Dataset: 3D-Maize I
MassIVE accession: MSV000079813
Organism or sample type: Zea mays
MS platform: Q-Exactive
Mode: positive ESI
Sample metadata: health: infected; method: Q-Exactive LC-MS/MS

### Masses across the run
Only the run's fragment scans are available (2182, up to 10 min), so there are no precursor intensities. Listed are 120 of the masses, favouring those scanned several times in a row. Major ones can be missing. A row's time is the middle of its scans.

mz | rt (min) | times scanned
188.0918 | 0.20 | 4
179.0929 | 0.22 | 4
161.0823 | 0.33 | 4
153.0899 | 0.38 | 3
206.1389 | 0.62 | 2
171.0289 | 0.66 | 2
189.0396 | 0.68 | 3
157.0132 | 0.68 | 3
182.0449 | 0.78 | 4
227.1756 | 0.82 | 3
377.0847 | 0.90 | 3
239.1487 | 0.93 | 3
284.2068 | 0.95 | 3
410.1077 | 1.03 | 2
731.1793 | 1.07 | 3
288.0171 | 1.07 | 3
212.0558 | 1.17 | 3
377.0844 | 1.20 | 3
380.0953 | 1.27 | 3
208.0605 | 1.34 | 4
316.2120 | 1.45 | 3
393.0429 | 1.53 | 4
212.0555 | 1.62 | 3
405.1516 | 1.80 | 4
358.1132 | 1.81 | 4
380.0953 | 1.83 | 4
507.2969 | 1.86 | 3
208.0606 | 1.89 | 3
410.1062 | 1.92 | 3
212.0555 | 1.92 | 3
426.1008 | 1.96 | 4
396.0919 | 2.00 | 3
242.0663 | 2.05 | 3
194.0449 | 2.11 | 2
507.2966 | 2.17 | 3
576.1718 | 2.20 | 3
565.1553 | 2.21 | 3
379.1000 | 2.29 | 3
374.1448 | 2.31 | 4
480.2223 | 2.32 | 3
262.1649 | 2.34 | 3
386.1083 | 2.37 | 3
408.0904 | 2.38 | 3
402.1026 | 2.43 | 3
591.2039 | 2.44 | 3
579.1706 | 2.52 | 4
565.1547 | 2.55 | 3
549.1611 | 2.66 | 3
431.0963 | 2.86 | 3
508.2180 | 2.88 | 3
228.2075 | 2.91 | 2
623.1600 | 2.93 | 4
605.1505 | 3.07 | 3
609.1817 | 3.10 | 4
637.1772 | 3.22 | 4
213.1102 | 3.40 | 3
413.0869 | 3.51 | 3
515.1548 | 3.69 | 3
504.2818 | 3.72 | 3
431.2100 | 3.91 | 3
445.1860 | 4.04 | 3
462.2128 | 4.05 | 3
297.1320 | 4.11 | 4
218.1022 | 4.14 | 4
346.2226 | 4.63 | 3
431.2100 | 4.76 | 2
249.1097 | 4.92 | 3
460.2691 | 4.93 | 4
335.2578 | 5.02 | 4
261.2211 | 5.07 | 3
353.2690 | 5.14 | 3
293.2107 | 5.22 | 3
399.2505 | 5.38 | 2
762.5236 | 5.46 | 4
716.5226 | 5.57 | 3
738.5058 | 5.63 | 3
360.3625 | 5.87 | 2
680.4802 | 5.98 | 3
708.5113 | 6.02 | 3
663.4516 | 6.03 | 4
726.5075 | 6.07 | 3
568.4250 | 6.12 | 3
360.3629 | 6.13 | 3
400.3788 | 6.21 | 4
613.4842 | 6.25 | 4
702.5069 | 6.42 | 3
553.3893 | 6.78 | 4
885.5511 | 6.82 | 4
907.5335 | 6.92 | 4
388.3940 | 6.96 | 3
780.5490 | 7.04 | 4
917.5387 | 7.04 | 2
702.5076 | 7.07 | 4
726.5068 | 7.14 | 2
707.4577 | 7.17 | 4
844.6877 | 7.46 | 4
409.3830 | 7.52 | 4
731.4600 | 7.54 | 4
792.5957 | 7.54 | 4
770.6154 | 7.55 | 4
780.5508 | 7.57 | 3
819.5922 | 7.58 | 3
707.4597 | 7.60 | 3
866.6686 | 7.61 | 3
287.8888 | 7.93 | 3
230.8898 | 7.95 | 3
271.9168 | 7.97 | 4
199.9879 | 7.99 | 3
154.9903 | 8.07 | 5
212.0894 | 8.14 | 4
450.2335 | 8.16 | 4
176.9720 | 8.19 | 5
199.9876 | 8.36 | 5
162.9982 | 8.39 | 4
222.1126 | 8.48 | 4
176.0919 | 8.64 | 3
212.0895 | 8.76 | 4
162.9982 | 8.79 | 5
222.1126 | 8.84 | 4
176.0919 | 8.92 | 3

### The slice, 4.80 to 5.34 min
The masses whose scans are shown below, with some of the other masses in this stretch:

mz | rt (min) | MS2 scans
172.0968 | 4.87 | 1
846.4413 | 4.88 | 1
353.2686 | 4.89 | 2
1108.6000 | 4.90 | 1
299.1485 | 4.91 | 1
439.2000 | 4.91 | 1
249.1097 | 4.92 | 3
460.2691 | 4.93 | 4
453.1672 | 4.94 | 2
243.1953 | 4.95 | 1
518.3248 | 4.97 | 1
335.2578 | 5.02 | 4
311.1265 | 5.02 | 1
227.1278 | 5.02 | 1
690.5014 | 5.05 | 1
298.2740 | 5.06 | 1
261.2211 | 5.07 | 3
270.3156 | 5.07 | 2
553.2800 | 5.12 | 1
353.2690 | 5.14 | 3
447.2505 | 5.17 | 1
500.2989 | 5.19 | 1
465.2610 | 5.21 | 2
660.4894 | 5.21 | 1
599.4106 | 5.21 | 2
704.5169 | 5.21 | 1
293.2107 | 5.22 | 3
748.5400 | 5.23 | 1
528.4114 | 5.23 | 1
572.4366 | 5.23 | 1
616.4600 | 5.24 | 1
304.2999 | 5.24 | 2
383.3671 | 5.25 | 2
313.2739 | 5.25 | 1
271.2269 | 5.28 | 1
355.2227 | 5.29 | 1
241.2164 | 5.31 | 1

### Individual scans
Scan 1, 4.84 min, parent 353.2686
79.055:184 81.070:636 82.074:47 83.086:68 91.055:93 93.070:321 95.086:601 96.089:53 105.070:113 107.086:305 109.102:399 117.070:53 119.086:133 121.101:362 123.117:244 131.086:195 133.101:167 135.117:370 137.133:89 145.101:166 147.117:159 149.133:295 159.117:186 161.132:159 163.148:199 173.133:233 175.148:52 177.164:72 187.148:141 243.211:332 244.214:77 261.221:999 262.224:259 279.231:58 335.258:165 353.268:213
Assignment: Fragment formulas: 261.221 C18H29O+, 109.102 C8H13+, 95.086 C7H11+, 81.070 C6H9+. Composition C21H37O4+; not identified further. Likely class: Fatty Acyls.

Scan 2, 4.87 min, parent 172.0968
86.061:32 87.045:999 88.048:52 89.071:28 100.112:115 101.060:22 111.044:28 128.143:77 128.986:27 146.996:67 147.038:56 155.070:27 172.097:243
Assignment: Fragment formulas: 100.112 C6H14N+, 87.045 C4H7O2+. Composition C8H14NO3+; not identified further.

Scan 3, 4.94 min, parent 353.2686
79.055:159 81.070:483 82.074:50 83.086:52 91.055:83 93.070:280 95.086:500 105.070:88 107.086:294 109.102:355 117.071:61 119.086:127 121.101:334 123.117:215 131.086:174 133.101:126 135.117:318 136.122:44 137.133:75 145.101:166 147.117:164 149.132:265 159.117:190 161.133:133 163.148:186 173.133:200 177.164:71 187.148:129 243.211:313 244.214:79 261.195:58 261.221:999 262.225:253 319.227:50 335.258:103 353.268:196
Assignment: Fragments: 261.221 C18H29O+, 95.086 C7H11+, 81.070 C6H9+. Composition C21H37O4+; not identified further. Likely class: Fatty Acyls.

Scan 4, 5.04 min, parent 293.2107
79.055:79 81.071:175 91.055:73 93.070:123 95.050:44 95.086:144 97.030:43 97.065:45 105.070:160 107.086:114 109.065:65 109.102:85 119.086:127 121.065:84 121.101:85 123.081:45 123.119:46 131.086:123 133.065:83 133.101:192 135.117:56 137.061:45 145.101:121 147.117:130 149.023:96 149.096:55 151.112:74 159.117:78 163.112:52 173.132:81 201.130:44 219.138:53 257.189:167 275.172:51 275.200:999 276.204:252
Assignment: Assigned ions: 275.200 C18H27O2+, 147.117 C11H15+, 133.101 C10H13+, 105.070 C8H9+, 95.086 C7H11+, 81.071 C6H9+. Ion C18H29O3+, likely [M+H]+ of C18H28O3; structure open.
Chance of each structure for C18H28O3 [M+H]+: 10-OPDA, CCC=CCC1C=CC(=O)C1CCCCCCCC(=O)O, p=0.11 | 8-[3-oxo-2-[(E)-pent-2-enyl]cyclopenten-1-yl]octanoic acid, CCC=CCC1=C(CCCCCCCC(=O)O)CCC1=O, p=0.11 | not listed, p=0.78

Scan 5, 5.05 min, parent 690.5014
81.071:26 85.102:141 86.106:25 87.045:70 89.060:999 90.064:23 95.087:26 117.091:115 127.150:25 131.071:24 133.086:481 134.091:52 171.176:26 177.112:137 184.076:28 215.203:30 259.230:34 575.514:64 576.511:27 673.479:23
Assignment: Fragments: 177.112 C8H17O4+, 133.086 C6H13O3+, 89.060 C4H9O2+, 85.102 C6H13+. Ion C33H72NO13+, likely [M+NH4]+ of C33H68O13; structure open. Likely class: Organooxygen compounds.
Chance of each structure for C33H68O13 [M+NH4]+: CCCCCCCCCOCCOCCOCCOCCOCCOCCOCCOCCOCCOCCOCCOCCO, p=0.49 | not listed, p=0.51

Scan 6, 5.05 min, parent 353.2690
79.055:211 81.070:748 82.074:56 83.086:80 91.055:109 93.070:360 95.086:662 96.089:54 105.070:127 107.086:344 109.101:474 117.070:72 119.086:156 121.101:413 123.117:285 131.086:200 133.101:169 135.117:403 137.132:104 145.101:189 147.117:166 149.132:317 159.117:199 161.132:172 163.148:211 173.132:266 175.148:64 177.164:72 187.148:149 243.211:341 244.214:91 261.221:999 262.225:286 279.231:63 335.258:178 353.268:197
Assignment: Fragment formulas: 261.221 C18H29O+, 95.086 C7H11+, 81.070 C6H9+. Composition C21H37O4+; not identified further. Likely class: Fatty Acyls.

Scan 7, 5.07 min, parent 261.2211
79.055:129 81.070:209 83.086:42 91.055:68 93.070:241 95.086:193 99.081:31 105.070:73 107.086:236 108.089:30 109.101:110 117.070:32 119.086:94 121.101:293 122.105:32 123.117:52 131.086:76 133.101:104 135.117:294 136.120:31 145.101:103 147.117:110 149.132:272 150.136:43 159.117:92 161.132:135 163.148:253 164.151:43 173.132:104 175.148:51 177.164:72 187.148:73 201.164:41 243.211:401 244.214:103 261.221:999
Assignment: Fragments: 243.211 C18H27+, 135.117 C10H15+. Composition C18H29O+; not identified further.

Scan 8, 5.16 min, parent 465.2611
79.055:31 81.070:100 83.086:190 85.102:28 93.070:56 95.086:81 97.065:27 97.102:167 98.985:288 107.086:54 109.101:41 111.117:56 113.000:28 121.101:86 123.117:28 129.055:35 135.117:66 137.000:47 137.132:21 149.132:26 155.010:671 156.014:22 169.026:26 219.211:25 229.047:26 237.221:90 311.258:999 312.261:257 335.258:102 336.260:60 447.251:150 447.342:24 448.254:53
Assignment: Precursor loses H2O to 447.251. Fragment formulas: 311.258 C19H35O3+, 155.010 C3H8O5P+, 98.985 H4O4P+, 83.086 C6H11+. Tentative composition C22H42O8P+. Likely class: Glycerophospholipids.

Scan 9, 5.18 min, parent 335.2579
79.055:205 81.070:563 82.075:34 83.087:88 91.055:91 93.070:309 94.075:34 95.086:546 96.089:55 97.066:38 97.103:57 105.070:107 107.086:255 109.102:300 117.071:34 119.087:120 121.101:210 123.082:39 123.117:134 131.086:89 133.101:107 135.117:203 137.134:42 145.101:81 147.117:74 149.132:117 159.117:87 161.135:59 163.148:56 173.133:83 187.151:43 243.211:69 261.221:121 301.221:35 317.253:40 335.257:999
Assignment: Fragment formulas: 121.101 C9H13+, 109.102 C8H13+, 107.086 C8H11+, 95.086 C7H11+, 93.070 C7H9+, 81.070 C6H9+. Composition C21H35O3+; not identified further.

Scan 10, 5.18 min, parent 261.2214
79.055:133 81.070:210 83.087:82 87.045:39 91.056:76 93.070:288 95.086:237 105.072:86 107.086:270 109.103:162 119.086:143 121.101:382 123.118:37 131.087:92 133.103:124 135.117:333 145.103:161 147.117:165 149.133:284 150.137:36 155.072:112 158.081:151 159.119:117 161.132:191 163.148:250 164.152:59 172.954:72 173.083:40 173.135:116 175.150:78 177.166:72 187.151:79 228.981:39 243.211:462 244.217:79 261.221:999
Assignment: Assigned product ions: 243.211 C18H27+, 121.101 C9H13+. Composition C18H29O+; not identified further. Likely class: Fatty Acyls.

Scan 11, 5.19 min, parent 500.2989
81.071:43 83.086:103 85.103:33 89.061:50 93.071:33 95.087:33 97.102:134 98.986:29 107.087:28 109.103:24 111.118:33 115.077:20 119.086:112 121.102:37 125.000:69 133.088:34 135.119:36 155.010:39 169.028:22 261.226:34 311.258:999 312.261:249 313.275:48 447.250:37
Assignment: Assigned ions: 313.275 C19H37O3+, 311.258 C19H35O3+, 125.000 C2H6O4P+, 119.086 C9H11+, 97.102 C7H13+, 83.086 C6H11+. Ion C22H47NO9P+, likely [M+NH4]+ of C22H43O9P; structure open. Likely class: Glycerophospholipids.

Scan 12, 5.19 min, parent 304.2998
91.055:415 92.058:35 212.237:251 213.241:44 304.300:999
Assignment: Fragments: 212.237 C14H30N+, 91.055 C7H7+. Benzododecinium, CCCCCCCCCCCC[N+](C)(C)Cc1ccccc1 or a close isomer (C21H38N, [M]+). Likely class: Benzene and substituted derivatives.

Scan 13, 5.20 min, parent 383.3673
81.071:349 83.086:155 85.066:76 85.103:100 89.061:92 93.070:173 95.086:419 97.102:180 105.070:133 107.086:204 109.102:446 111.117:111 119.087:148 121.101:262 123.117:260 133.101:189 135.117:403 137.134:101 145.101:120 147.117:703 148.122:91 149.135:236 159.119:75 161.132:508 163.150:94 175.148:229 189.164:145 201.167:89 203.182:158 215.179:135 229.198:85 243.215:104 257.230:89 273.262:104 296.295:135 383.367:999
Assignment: Peaks explained: 161.132 C12H17+, 147.117 C11H15+, 109.102 C8H13+. Composition C28H47+; not identified further. Likely class: Steroids and steroid derivatives.
Chance of each structure: Campesterol, CC(C)C(C)CCC(C)C1CCC2C3CC=C4CC(O)CCC4(C)C3CCC12C as [M+H-H2O]+, p=0.26 | 6alpha-hydroxycampestanol, CC(C)C(C)CCC(C)C1CCC2C3CC(O)C4CC(O)CCC4(C)C3CCC12C as [M+H-2H2O]+, p=0.04 | not listed, p=0.70

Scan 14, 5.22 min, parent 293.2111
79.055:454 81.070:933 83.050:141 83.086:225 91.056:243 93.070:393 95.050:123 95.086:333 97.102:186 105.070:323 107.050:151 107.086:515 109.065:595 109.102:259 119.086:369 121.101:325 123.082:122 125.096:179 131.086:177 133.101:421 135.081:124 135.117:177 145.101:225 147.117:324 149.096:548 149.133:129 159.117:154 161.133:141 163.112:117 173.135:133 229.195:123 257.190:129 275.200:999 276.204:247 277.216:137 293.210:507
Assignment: Peaks explained: 275.200 C18H27O2+, 149.096 C10H13O+, 109.065 C7H9O+, 81.070 C6H9+. Composition C18H29O3+; not identified further. Likely class: Fatty Acyls.

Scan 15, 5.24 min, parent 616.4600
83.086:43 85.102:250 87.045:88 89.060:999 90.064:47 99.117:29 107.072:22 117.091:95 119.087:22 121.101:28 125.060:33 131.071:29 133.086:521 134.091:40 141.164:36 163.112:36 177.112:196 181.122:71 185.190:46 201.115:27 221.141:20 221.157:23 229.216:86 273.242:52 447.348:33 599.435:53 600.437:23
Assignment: Assigned product ions: 177.112 C8H17O4+, 133.086 C6H13O3+, 89.060 C4H9O2+, 85.102 C6H13+. Ion C30H66NO11+, likely [M+NH4]+ of C30H62O11; structure open. Likely class: Organooxygen compounds.
Chance of each structure for C30H62O11 [M+NH4]+: CCCCCCCCCCOCCOCCOCCOCCOCCOCCOCCOCCOCCOCCO, p=0.46 | not listed, p=0.54

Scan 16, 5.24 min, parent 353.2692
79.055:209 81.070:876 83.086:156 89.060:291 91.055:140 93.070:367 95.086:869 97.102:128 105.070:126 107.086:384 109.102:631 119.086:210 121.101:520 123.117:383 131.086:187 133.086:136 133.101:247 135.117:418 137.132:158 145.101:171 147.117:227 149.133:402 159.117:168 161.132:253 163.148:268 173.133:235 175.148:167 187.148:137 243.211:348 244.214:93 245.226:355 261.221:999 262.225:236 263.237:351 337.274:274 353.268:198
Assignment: Assigned ions: 261.221 C18H29O+, 95.086 C7H11+, 81.070 C6H9+. Composition C21H37O4+; not identified further.

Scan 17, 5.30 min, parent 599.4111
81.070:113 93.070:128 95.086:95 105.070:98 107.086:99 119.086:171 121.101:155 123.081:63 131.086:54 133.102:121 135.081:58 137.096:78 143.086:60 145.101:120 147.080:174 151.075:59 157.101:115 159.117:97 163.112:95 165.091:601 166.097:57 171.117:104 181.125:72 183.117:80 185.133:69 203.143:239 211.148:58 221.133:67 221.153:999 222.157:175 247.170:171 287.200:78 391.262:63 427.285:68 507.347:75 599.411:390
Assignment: Fragments: 247.170 C16H23O2+, 221.153 C14H21O2+, 203.143 C14H19O+, 165.091 C10H13O2+, 147.080 C10H11O+, 119.086 C9H11+. Tentative composition C40H55O4+.

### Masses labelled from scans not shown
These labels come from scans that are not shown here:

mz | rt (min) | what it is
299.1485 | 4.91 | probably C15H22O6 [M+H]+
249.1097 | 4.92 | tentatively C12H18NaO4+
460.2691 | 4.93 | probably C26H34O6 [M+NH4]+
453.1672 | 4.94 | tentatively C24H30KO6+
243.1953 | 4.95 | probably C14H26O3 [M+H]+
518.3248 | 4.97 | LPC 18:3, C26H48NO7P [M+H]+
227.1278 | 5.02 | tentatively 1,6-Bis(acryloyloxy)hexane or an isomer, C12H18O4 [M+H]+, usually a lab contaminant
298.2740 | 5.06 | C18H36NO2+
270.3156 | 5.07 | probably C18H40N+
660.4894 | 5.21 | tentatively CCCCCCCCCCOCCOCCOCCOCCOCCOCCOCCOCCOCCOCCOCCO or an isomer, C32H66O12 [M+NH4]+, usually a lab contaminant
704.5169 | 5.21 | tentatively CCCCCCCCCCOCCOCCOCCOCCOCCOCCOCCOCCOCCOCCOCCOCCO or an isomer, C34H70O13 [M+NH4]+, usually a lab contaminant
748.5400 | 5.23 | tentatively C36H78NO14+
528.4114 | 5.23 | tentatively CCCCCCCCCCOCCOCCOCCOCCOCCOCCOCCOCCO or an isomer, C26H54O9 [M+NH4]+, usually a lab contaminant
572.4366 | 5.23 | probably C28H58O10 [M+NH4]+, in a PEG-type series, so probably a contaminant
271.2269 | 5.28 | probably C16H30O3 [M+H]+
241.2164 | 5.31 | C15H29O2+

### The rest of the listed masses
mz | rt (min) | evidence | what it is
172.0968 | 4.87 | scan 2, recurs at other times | C8H14NO3+ (perhaps background, or a peak's tail)
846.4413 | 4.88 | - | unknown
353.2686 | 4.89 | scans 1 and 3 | C21H37O4+
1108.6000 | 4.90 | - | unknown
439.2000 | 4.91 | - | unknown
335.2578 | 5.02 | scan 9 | C21H35O3+
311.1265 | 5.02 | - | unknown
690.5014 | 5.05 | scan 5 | probably C33H68O13 [M+NH4]+
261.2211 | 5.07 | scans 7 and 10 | C18H29O+
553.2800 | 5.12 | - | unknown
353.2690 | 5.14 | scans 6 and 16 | C21H37O4+
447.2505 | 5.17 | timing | probably [M+H-2H2O]+ of the molecule that gives 500.2989 (C22H43O9P)
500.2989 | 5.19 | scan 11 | probably C22H43O9P [M+NH4]+
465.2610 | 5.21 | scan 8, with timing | probably [M+H-H2O]+ of the molecule that gives 500.2989 (C22H43O9P)
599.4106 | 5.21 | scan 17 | tentatively C40H55O4+
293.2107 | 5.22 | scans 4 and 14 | probably C18H28O3 [M+H]+
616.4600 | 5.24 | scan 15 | probably C30H62O11 [M+NH4]+
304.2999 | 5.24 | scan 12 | Benzododecinium or an isomer, C21H38N [M]+, usually a lab contaminant
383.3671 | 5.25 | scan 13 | C28H47+
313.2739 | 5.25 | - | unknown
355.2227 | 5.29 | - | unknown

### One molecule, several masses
- At 5.19 min, 3 masses probably come from one molecule, C22H43O9P: 500.2989 [M+NH4]+, 465.2610 [M+H-H2O]+ and 447.2505 [M+H-2H2O]+.